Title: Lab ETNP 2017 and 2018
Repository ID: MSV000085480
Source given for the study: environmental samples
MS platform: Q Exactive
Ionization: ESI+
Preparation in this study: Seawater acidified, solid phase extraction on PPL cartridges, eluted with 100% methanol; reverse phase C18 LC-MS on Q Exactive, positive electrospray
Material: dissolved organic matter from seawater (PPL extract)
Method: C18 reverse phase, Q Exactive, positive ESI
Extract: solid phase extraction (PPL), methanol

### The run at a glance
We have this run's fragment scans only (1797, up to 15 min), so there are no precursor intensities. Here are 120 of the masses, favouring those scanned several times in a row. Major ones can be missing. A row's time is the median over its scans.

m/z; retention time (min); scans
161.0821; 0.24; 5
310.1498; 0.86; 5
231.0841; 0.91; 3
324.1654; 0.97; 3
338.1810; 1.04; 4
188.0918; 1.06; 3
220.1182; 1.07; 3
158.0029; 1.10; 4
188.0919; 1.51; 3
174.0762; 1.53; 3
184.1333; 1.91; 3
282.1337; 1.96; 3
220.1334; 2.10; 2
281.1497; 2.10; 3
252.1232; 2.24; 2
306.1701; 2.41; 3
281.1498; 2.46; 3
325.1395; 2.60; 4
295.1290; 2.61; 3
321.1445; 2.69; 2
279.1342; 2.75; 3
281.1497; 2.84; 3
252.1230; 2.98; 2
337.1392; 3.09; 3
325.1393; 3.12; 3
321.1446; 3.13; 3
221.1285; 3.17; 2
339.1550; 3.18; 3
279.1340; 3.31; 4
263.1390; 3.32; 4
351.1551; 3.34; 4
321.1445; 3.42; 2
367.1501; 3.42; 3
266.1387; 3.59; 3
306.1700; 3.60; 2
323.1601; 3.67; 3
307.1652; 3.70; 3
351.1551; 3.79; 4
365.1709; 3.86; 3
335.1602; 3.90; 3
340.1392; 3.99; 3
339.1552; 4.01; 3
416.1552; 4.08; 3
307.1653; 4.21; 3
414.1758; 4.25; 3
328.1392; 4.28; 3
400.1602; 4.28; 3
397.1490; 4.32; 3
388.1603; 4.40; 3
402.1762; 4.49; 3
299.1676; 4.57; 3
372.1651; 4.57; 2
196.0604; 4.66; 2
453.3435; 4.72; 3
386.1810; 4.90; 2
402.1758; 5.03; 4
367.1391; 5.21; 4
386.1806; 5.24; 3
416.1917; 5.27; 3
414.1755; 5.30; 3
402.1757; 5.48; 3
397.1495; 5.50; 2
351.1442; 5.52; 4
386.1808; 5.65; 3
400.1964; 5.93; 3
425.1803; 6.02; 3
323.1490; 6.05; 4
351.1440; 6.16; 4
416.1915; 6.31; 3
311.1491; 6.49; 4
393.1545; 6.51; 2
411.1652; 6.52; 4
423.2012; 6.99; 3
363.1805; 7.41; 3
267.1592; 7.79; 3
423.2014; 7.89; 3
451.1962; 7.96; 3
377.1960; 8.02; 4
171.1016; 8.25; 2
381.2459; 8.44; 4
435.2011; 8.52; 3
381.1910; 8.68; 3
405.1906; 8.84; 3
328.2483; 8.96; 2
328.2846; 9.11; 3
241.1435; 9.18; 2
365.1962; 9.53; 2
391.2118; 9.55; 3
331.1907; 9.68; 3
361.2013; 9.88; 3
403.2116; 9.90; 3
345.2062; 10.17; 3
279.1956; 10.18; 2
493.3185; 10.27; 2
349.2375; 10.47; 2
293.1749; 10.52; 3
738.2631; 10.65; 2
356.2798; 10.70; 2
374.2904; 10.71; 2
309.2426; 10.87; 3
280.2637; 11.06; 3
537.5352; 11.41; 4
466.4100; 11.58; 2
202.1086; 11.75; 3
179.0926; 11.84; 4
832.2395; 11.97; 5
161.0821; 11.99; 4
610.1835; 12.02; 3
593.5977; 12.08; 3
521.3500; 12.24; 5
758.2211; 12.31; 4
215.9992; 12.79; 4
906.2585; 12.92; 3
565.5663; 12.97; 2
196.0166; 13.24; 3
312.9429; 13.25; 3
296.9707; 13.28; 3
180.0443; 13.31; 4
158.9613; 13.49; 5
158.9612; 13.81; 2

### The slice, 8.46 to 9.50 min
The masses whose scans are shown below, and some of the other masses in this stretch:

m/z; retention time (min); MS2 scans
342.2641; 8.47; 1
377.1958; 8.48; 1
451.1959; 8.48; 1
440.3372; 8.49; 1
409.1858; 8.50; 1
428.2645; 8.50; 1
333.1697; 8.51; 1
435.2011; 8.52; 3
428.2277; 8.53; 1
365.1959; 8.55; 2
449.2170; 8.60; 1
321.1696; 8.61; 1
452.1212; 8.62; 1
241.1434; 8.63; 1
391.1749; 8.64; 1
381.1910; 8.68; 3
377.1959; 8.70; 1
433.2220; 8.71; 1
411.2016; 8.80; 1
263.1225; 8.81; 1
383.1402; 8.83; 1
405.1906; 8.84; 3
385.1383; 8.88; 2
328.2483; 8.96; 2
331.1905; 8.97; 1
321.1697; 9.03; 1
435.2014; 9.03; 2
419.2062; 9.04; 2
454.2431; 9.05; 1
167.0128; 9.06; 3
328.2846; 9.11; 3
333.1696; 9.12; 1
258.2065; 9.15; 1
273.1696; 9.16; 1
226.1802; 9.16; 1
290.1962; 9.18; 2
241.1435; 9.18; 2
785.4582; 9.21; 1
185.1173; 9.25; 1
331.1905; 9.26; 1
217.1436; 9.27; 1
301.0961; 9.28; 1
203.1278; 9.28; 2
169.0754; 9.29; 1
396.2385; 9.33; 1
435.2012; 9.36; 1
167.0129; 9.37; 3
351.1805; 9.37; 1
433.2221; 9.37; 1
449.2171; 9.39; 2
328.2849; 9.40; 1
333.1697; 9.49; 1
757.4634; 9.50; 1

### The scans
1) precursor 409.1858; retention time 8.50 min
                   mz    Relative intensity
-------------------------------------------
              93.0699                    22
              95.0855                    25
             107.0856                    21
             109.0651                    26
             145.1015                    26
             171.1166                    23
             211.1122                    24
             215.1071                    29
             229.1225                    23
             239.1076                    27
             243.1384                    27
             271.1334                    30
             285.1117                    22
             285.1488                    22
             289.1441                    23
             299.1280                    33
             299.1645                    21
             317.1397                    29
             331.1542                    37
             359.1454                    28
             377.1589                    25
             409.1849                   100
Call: Ion C21H29O8+, likely [M+H]+ of C21H28O8; structure open. (p = 0.88).
Peak formulas, by exact mass:
- 409.1849: precursor
- 377.1589: C20H25O7+ loss of CH4O
- 331.1542: C19H23O5+ loss of C2H6O3
- 317.1397: C18H21O5+ loss of C3H8O3
- 299.1645: C19H23O3+
- 299.1280: C18H19O4+
- 289.1441: C17H21O4+
- 285.1488: C18H21O3+
- 271.1334: C17H19O3+
- 243.1384: C16H19O2+
- 229.1225: C15H17O2+
- 215.1071: C14H15O2+
- 211.1122: C15H15O+
- 171.1166: C13H15+
- 145.1015: C11H13+
- 109.0651: C7H9O+
- 107.0856: C8H11+
- 95.0855: C7H11+
- 93.0699: C7H9+

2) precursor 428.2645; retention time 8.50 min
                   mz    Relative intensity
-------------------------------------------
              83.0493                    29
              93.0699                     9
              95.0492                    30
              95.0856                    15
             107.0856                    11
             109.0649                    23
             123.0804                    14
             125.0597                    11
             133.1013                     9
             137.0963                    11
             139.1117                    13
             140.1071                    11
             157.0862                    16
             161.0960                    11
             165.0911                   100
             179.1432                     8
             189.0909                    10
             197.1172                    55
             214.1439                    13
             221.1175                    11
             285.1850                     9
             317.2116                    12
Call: Ion C22H38NO7+, likely [M+H]+ of C22H37NO7; structure open. (p = 0.89).
Peak formulas, by exact mass:
- 317.2116: C20H29O3+
- 285.1850: C19H25O2+
- 221.1175: C13H17O3+
- 214.1439: C11H20NO3+
- 197.1172: C11H17O3+
- 189.0909: C12H13O2+
- 179.1432: C12H19O+
- 165.0911: C10H13O2+
- 161.0960: C11H13O+
- 157.0862: C8H13O3+
- 140.1071: C8H14NO+
- 139.1117: C9H15O+
- 137.0963: C9H13O+
- 133.1013: C10H13+
- 125.0597: C7H9O2+
- 123.0804: C8H11O+
- 109.0649: C7H9O+
- 107.0856: C8H11+
- 95.0856: C7H11+
- 95.0492: C6H7O+
- 93.0699: C7H9+
- 83.0493: C5H7O+

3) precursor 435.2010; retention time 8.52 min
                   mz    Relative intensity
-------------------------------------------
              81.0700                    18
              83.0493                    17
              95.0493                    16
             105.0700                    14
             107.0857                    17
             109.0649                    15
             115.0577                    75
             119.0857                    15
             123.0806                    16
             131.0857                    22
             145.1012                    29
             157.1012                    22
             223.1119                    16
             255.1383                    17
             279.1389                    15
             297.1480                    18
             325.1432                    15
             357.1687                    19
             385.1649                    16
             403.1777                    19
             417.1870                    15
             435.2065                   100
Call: Mass differences fit C6H12O6 to 255.1383. Fragments with one fitting formula: 157.1012 C12H13+, 145.1012 C11H13+, 131.0857 C10H11+, 123.0806 C8H11O+, 119.0857 C9H11+, 109.0649 C7H9O+, 107.0857 C8H11+, 105.0700 C8H9+, 95.0493 C6H7O+, 83.0493 C5H7O+, 81.0700 C6H9+. No formula scored well. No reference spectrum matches.

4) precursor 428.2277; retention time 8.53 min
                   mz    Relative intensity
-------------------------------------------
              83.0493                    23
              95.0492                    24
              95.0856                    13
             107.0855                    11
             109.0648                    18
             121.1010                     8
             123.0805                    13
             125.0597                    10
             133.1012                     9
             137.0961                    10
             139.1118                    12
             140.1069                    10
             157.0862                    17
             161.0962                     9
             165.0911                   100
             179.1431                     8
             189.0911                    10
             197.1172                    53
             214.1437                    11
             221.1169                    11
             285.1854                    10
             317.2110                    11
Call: Composition C21H34NO8+; not identified further. This scan alone may not settle the call. (p = 0.95).
Peak formulas, by exact mass:
- 317.2110: C20H29O3+
- 285.1854: C19H25O2+
- 221.1169: C13H17O3+
- 214.1437: C11H20NO3+
- 197.1172: C11H17O3+
- 189.0911: C12H13O2+
- 179.1431: C12H19O+
- 165.0911: C10H13O2+
- 161.0962: C11H13O+
- 157.0862: C8H13O3+
- 139.1118: C9H15O+
- 137.0961: C9H13O+
- 133.1012: C10H13+
- 125.0597: C7H9O2+
- 123.0805: C8H11O+
- 121.1010: C9H13+
- 109.0648: C7H9O+
- 107.0855: C8H11+
- 95.0856: C7H11+
- 95.0492: C6H7O+
- 83.0493: C5H7O+

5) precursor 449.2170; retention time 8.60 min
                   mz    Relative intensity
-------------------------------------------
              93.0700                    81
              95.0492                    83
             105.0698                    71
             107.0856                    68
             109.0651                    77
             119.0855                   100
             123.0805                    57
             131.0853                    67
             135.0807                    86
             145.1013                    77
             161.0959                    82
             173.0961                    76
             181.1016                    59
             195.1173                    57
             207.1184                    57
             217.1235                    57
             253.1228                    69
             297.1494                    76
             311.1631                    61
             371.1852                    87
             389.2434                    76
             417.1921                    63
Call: Best ion formula, uncertain: C24H33O8+. (p = 0.81).
Peak formulas, by exact mass:
- 417.1921: C23H29O7+ loss of CH4O
- 371.1852: C22H27O5+ loss of C2H6O3
- 311.1631: C20H23O3+
- 297.1494: C19H21O3+
- 253.1228: C17H17O2+
- 217.1235: C14H17O2+
- 195.1173: C15H15+
- 181.1016: C14H13+
- 173.0961: C12H13O+
- 161.0959: C11H13O+
- 145.1013: C11H13+
- 135.0807: C9H11O+
- 131.0853: C10H11+
- 123.0805: C8H11O+
- 119.0855: C9H11+
- 109.0651: C7H9O+
- 107.0856: C8H11+
- 105.0698: C8H9+
- 95.0492: C6H7O+
- 93.0700: C7H9+

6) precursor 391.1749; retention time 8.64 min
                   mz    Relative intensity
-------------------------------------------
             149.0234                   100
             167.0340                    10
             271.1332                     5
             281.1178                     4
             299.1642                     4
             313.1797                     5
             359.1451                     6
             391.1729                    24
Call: Ion C21H27O7+, likely [M+H]+ of C21H26O7; structure open. (p = 0.77).
Peak formulas, by exact mass:
- 391.1729: precursor
- 313.1797: C20H25O3+ loss of CH2O4
- 299.1642: C19H23O3+ loss of C2H4O4
- 281.1178: C18H17O3+
- 271.1332: C17H19O3+
- 167.0340: C8H7O4+
- 149.0234: C8H5O3+

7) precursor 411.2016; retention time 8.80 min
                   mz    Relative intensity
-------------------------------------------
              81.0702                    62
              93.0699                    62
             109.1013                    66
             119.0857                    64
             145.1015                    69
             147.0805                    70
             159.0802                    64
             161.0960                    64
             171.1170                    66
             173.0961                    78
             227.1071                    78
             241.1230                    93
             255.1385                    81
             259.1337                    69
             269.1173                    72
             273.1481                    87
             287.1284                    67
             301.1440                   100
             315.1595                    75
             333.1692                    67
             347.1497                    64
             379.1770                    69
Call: Ion C21H31O8+, likely [M+H]+ of C21H30O8; structure open. (p = 0.85).
Peak formulas, by exact mass:
- 379.1770: C20H27O7+ loss of CH4O
- 347.1497: C19H23O6+
- 333.1692: C19H25O5+ loss of C2H6O3
- 315.1595: C19H23O4+
- 301.1440: C18H21O4+
- 273.1481: C17H21O3+
- 259.1337: C16H19O3+
- 173.0961: C12H13O+
- 171.1170: C13H15+
- 161.0960: C11H13O+
- 159.0802: C11H11O+
- 147.0805: C10H11O+
- 145.1015: C11H13+
- 119.0857: C9H11+
- 109.1013: C8H13+
- 93.0699: C7H9+
- 81.0702: C6H9+

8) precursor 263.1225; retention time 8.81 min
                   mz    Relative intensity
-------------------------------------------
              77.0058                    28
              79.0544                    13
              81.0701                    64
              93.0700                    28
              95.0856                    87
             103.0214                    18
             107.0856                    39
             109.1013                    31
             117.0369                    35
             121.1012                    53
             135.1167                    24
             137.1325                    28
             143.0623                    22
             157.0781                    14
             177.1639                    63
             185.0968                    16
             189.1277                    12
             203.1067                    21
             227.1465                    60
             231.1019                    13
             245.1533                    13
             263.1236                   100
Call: Best ion formula, uncertain: C13H24ClOS+. (p = 0.53).
Peak formulas, by exact mass:
- 263.1236: precursor
- 227.1465: C13H23OS+ loss of HCl
- 177.1639: C13H21+
- 157.0781: C9H14Cl+
- 143.0623: C8H12Cl+
- 137.1325: C10H17+
- 135.1167: C10H15+
- 121.1012: C9H13+
- 117.0369: C5H9OS+
- 109.1013: C8H13+
- 107.0856: C8H11+
- 103.0214: C4H7OS+
- 95.0856: C7H11+
- 93.0700: C7H9+
- 81.0701: C6H9+
- 79.0544: C6H7+
- 77.0058: C2H5OS+

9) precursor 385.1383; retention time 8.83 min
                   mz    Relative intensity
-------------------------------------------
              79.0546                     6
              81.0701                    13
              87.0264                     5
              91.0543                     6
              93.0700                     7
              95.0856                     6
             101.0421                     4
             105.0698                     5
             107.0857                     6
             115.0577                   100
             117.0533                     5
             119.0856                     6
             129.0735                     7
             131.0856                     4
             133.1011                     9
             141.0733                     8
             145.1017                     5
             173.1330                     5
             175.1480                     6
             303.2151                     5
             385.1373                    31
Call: Fragments with one fitting formula: 133.1011 C10H13+, 119.0856 C9H11+, 107.0857 C8H11+, 95.0856 C7H11+, 93.0700 C7H9+, 91.0543 C7H7+, 81.0701 C6H9+, 79.0546 C6H7+. No formula scored well. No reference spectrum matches.

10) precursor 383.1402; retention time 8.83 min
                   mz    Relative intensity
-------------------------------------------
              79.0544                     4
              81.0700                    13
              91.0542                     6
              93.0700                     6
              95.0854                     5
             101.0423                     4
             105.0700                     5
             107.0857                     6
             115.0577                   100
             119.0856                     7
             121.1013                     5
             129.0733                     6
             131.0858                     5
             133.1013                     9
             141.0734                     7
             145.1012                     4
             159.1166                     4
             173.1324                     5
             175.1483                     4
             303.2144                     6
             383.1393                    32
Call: Fragments with one fitting formula: 173.1324 C13H17+, 133.1013 C10H13+, 119.0856 C9H11+, 107.0857 C8H11+, 95.0854 C7H11+, 93.0700 C7H9+, 91.0542 C7H7+, 81.0700 C6H9+. No formula scored well. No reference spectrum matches.

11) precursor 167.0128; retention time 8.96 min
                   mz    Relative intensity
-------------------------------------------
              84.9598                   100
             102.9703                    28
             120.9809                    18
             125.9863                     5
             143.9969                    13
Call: Reads as inorganic or metal-containing ion. (p = 0.80)

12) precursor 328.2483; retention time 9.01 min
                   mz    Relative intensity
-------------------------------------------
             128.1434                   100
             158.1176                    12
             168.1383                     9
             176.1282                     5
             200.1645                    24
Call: Tentatively CC(C)CC1NC(=O)CCCCCCCC(C)OC(=O)CC1O or a related isomer (C18H33NO4, [M+H]+). (p = 0.56).
Peak formulas, by exact mass:
- 200.1645: C11H22NO2+
- 176.1282: C8H18NO3+
- 168.1383: C10H18NO+
- 158.1176: C8H16NO2+
- 128.1434: C8H18N+

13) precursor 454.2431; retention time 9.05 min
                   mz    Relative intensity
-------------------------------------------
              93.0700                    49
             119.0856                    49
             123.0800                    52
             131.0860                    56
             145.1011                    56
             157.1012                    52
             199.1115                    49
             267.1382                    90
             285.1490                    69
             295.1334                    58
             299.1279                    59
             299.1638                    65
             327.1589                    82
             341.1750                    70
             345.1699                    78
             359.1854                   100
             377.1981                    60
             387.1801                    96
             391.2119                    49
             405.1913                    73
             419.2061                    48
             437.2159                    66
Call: Best ion formula, uncertain: C23H36NO8+. (p = 0.66).
Peak formulas, by exact mass:
- 437.2159: C23H33O8+ loss of NH3
- 419.2061: C23H31O7+ loss of H2O + NH3
- 405.1913: C22H29O7+
- 391.2119: C22H31O6+ loss of CH5NO2
- 387.1801: C22H27O6+
- 359.1854: C21H27O5+
- 345.1699: C20H25O5+
- 341.1750: C21H25O4+
- 327.1589: C20H23O4+
- 199.1115: C14H15O+
- 157.1012: C12H13+
- 145.1011: C11H13+
- 131.0860: C10H11+
- 123.0800: C8H11O+
- 119.0856: C9H11+
- 93.0700: C7H9+

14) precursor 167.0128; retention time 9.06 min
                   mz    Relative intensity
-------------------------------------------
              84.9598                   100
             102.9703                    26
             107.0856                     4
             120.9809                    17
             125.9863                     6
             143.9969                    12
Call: Reads as inorganic or metal-containing ion. (p = 0.80)

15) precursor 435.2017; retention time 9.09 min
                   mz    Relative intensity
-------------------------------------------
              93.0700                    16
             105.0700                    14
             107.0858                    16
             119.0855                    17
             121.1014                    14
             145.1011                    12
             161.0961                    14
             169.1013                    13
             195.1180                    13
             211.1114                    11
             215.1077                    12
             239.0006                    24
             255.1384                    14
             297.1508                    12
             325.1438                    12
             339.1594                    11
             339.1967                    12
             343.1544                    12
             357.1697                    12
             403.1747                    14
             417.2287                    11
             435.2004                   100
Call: Best ion formula, uncertain: C23H31O8+. (p = 0.57).
Peak formulas, by exact mass:
- 435.2004: precursor
- 403.1747: C22H27O7+ loss of CH4O
- 357.1697: C21H25O5+ loss of C2H6O3
- 343.1544: C20H23O5+ loss of C3H8O3
- 339.1967: C22H27O3+ loss of CH4O5
- 339.1594: C21H23O4+
- 325.1438: C20H21O4+
- 255.1384: C17H19O2+
- 215.1077: C14H15O2+
- 211.1114: C15H15O+
- 169.1013: C13H13+
- 161.0961: C11H13O+
- 145.1011: C11H13+
- 121.1014: C9H13+
- 119.0855: C9H11+
- 107.0858: C8H11+
- 105.0700: C8H9+
- 93.0700: C7H9+

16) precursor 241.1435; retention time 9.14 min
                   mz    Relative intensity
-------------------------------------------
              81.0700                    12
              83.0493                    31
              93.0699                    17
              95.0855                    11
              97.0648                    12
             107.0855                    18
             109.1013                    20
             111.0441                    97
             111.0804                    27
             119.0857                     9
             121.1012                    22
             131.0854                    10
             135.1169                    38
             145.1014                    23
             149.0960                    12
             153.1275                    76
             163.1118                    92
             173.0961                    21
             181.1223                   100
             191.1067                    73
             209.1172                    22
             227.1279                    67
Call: Ion C13H21O4+, likely [M+H]+ of C13H20O4; structure open. (p = 0.72).
Peak formulas, by exact mass:
- 227.1279: C12H19O4+ loss of CH2
- 209.1172: C12H17O3+ loss of CH4O
- 191.1067: C12H15O2+
- 181.1223: C11H17O2+ loss of C2H4O2
- 173.0961: C12H13O+
- 163.1118: C11H15O+ loss of C2H6O3
- 153.1275: C10H17O+ loss of C3H4O3
- 149.0960: C10H13O+ loss of C3H8O3
- 145.1014: C11H13+
- 135.1169: C10H15+
- 131.0854: C10H11+
- 121.1012: C9H13+
- 119.0857: C9H11+
- 111.0804: C7H11O+
- 111.0441: C6H7O2+
- 109.1013: C8H13+
- 107.0855: C8H11+
- 97.0648: C6H9O+
- 95.0855: C7H11+
- 93.0699: C7H9+
- 83.0493: C5H7O+
- 81.0700: C6H9+
Ranked candidates for C13H20O4 [M+H]+:
- methyl 7-(3-hydroxy-5-oxocyclopenten-1-yl)heptanoate, COC(=O)CCCCCCC1=CC(O)CC1=O (0.09)
- methyl 7-(2,5-dioxocyclopentyl)heptanoate, COC(=O)CCCCCCC1C(=O)CCC1=O (0.09)
- methyl 7-(2-methyl-5-oxo-2H-furan-4-yl)heptanoate, COC(=O)CCCCCCC1=CC(C)OC1=O (0.04)
- methyl 7-(4-hydroxy-5-oxocyclopenten-1-yl)heptanoate, COC(=O)CCCCCCC1=CCC(O)C1=O (0.04)
- other (0.74)

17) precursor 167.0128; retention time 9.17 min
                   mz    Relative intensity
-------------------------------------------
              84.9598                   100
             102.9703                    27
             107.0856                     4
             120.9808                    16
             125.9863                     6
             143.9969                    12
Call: Reads as inorganic or metal-containing ion. (p = 0.80)

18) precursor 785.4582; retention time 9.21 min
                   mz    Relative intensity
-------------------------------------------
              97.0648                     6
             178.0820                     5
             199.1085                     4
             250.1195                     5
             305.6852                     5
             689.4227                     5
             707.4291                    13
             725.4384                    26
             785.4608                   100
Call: Mass differences fit C2H4O2 to 725.4384. Fragments with one fitting formula: 97.0648 C6H9O+. No formula scored well. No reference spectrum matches.

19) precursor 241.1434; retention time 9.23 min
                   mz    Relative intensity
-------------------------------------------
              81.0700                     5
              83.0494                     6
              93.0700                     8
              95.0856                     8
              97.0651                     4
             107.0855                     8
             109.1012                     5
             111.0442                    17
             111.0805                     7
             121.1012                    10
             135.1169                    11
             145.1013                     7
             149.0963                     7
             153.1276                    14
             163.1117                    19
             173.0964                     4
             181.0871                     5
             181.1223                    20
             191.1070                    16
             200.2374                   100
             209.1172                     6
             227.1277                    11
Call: Composition C13H21O4+; not identified further. (p = 0.99).
Peak formulas, by exact mass:
- 227.1277: C12H19O4+ loss of CH2
- 209.1172: C12H17O3+ loss of CH4O
- 191.1070: C12H15O2+
- 181.1223: C11H17O2+ loss of C2H4O2
- 173.0964: C12H13O+
- 163.1117: C11H15O+ loss of C2H6O3
- 153.1276: C10H17O+ loss of C3H4O3
- 149.0963: C10H13O+ loss of C3H8O3
- 145.1013: C11H13+
- 135.1169: C10H15+
- 121.1012: C9H13+
- 111.0805: C7H11O+
- 111.0442: C6H7O2+
- 109.1012: C8H13+
- 107.0855: C8H11+
- 97.0651: C6H9O+
- 95.0856: C7H11+
- 93.0700: C7H9+
- 83.0494: C5H7O+
- 81.0700: C6H9+
Ranked candidates for C13H20O4 [M+H]+:
- methyl 7-(3-hydroxy-5-oxocyclopenten-1-yl)heptanoate, COC(=O)CCCCCCC1=CC(O)CC1=O (0.09)
- methyl 7-(2,5-dioxocyclopentyl)heptanoate, COC(=O)CCCCCCC1C(=O)CCC1=O (0.09)
- methyl 7-(2-methyl-5-oxo-2H-furan-4-yl)heptanoate, COC(=O)CCCCCCC1=CC(C)OC1=O (0.04)
- methyl 7-(4-hydroxy-5-oxocyclopenten-1-yl)heptanoate, COC(=O)CCCCCCC1=CCC(O)C1=O (0.04)
- other (0.74)

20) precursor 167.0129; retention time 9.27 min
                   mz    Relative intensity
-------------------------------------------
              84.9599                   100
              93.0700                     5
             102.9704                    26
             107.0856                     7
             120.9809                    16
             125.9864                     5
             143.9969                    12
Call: Reads as inorganic or metal-containing ion. (p = 0.80)

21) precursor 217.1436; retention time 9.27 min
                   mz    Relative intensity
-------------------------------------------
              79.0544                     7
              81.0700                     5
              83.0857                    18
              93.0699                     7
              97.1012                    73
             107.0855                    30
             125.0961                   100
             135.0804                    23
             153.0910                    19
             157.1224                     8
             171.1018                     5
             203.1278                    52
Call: Likely Dimethyl azelate, COC(=O)CCCCCCCC(=O)OC (C11H20O4, [M+H]+). (p = 0.71). Likely class: Fatty Acyls.
Peak formulas, by exact mass:
- 203.1278: C10H19O4+ loss of CH2
- 171.1018: C9H15O3+ loss of C2H6O
- 157.1224: C9H17O2+ loss of C2H4O2
- 153.0910: C9H13O2+
- 135.0804: C9H11O+
- 125.0961: C8H13O+ loss of C3H8O3
- 107.0855: C8H11+
- 97.1012: C7H13+
- 93.0699: C7H9+
- 83.0857: C6H11+
- 81.0700: C6H9+
- 79.0544: C6H7+
Ranked candidates for C11H20O4 [M+H]+:
- Dimethyl azelate, COC(=O)CCCCCCCC(=O)OC (0.71)
- 10-Methoxy-10-oxodecanoic acid, COC(=O)CCCCCCCCC(=O)O (0.04)
- other (0.25)

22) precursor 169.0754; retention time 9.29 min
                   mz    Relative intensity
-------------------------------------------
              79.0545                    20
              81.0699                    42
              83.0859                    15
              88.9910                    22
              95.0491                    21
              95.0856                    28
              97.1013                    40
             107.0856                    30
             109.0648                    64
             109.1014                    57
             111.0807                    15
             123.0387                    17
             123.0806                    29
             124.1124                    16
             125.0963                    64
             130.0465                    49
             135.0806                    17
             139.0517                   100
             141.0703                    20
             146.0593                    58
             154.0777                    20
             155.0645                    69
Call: Fragments with one fitting formula: 141.0703 C11H9+, 123.0806 C8H11O+, 111.0807 C7H11O+, 79.0545 C6H7+. No formula scored well. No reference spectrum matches.

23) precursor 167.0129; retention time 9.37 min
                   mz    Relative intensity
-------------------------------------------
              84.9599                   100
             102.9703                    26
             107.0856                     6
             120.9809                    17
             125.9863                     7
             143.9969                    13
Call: Reads as inorganic or metal-containing ion. (p = 0.80)

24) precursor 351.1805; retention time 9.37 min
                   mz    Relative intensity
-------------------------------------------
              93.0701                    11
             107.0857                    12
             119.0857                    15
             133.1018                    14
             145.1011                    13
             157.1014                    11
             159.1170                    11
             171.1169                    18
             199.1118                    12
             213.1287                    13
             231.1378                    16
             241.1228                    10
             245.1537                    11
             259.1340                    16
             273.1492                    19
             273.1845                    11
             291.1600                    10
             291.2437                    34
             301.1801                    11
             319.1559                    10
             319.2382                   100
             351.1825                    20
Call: Best ion formula, uncertain: C19H27O6+. (p = 0.82).
Peak formulas, by exact mass:
- 351.1825: precursor
- 291.1600: C17H23O4+ loss of C2H4O2
- 273.1845: C18H25O2+ loss of CH2O4
- 273.1492: C17H21O3+ loss of C2H6O3
- 259.1340: C16H19O3+ loss of C3H8O3
- 245.1537: C16H21O2+
- 241.1228: C16H17O2+
- 231.1378: C15H19O2+
- 199.1118: C14H15O+
- 171.1169: C13H15+
- 159.1170: C12H15+
- 157.1014: C12H13+
- 145.1011: C11H13+
- 133.1018: C10H13+
- 119.0857: C9H11+
- 107.0857: C8H11+
- 93.0701: C7H9+

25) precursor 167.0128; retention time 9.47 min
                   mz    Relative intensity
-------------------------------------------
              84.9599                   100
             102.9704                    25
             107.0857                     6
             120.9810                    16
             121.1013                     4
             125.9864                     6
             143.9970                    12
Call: Reads as inorganic or metal-containing ion. (p = 0.80)

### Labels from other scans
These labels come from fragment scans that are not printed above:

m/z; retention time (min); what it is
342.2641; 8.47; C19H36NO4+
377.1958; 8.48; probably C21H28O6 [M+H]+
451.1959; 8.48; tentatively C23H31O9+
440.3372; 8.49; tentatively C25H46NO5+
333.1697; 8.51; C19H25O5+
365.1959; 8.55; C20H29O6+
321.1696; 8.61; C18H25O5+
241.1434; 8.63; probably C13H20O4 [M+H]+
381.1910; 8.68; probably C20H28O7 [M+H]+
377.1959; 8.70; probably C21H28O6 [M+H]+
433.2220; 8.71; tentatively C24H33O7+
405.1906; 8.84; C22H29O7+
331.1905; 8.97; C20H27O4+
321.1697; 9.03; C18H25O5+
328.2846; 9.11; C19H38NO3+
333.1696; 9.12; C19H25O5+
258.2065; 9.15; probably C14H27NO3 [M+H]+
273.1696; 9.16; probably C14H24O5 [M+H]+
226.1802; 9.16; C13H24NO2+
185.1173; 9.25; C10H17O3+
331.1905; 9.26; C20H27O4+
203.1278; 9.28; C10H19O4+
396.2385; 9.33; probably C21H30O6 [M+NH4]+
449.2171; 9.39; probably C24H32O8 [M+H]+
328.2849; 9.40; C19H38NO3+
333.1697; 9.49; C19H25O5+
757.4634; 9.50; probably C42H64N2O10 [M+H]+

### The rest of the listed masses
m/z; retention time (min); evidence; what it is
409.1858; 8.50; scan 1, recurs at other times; probably C21H28O8 [M+H]+ (perhaps background, or a peak's tail)
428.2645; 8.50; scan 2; probably C22H37NO7 [M+H]+
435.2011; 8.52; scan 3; no label
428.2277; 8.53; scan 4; probably C21H34NO8+
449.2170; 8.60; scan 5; tentatively C24H33O8+
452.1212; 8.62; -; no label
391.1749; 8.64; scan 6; probably C21H26O7 [M+H]+
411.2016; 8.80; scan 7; probably C21H30O8 [M+H]+
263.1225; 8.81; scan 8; tentatively C13H24ClOS+
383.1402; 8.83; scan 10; no label
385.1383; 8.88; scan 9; no label
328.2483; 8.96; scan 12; tentatively CC(C)CC1NC(=O)CCCCCCCC(C)OC(=O)CC1O or an isomer, C18H33NO4 [M+H]+
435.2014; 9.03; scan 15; tentatively C23H31O8+
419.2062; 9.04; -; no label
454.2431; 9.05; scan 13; tentatively C23H36NO8+
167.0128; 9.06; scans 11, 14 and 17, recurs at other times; probably an inorganic or metal-containing ion (perhaps background, or a peak's tail)
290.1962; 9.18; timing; probably [M+NH4]+ of the molecule that gives 273.1696 (C14H24O5)
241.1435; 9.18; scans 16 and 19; probably C13H20O4 [M+H]+
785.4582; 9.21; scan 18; no label
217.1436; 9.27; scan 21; likely Dimethyl azelate, C11H20O4 [M+H]+
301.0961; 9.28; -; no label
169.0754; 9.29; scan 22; no label
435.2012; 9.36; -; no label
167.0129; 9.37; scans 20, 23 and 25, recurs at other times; probably an inorganic or metal-containing ion (perhaps background, or a peak's tail)
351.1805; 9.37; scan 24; tentatively C19H27O6+
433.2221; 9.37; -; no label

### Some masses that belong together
- At 9.16 min, 2 masses probably come from one molecule, C14H24O5: 273.1696 [M+H]+ and 290.1962 [M+NH4]+.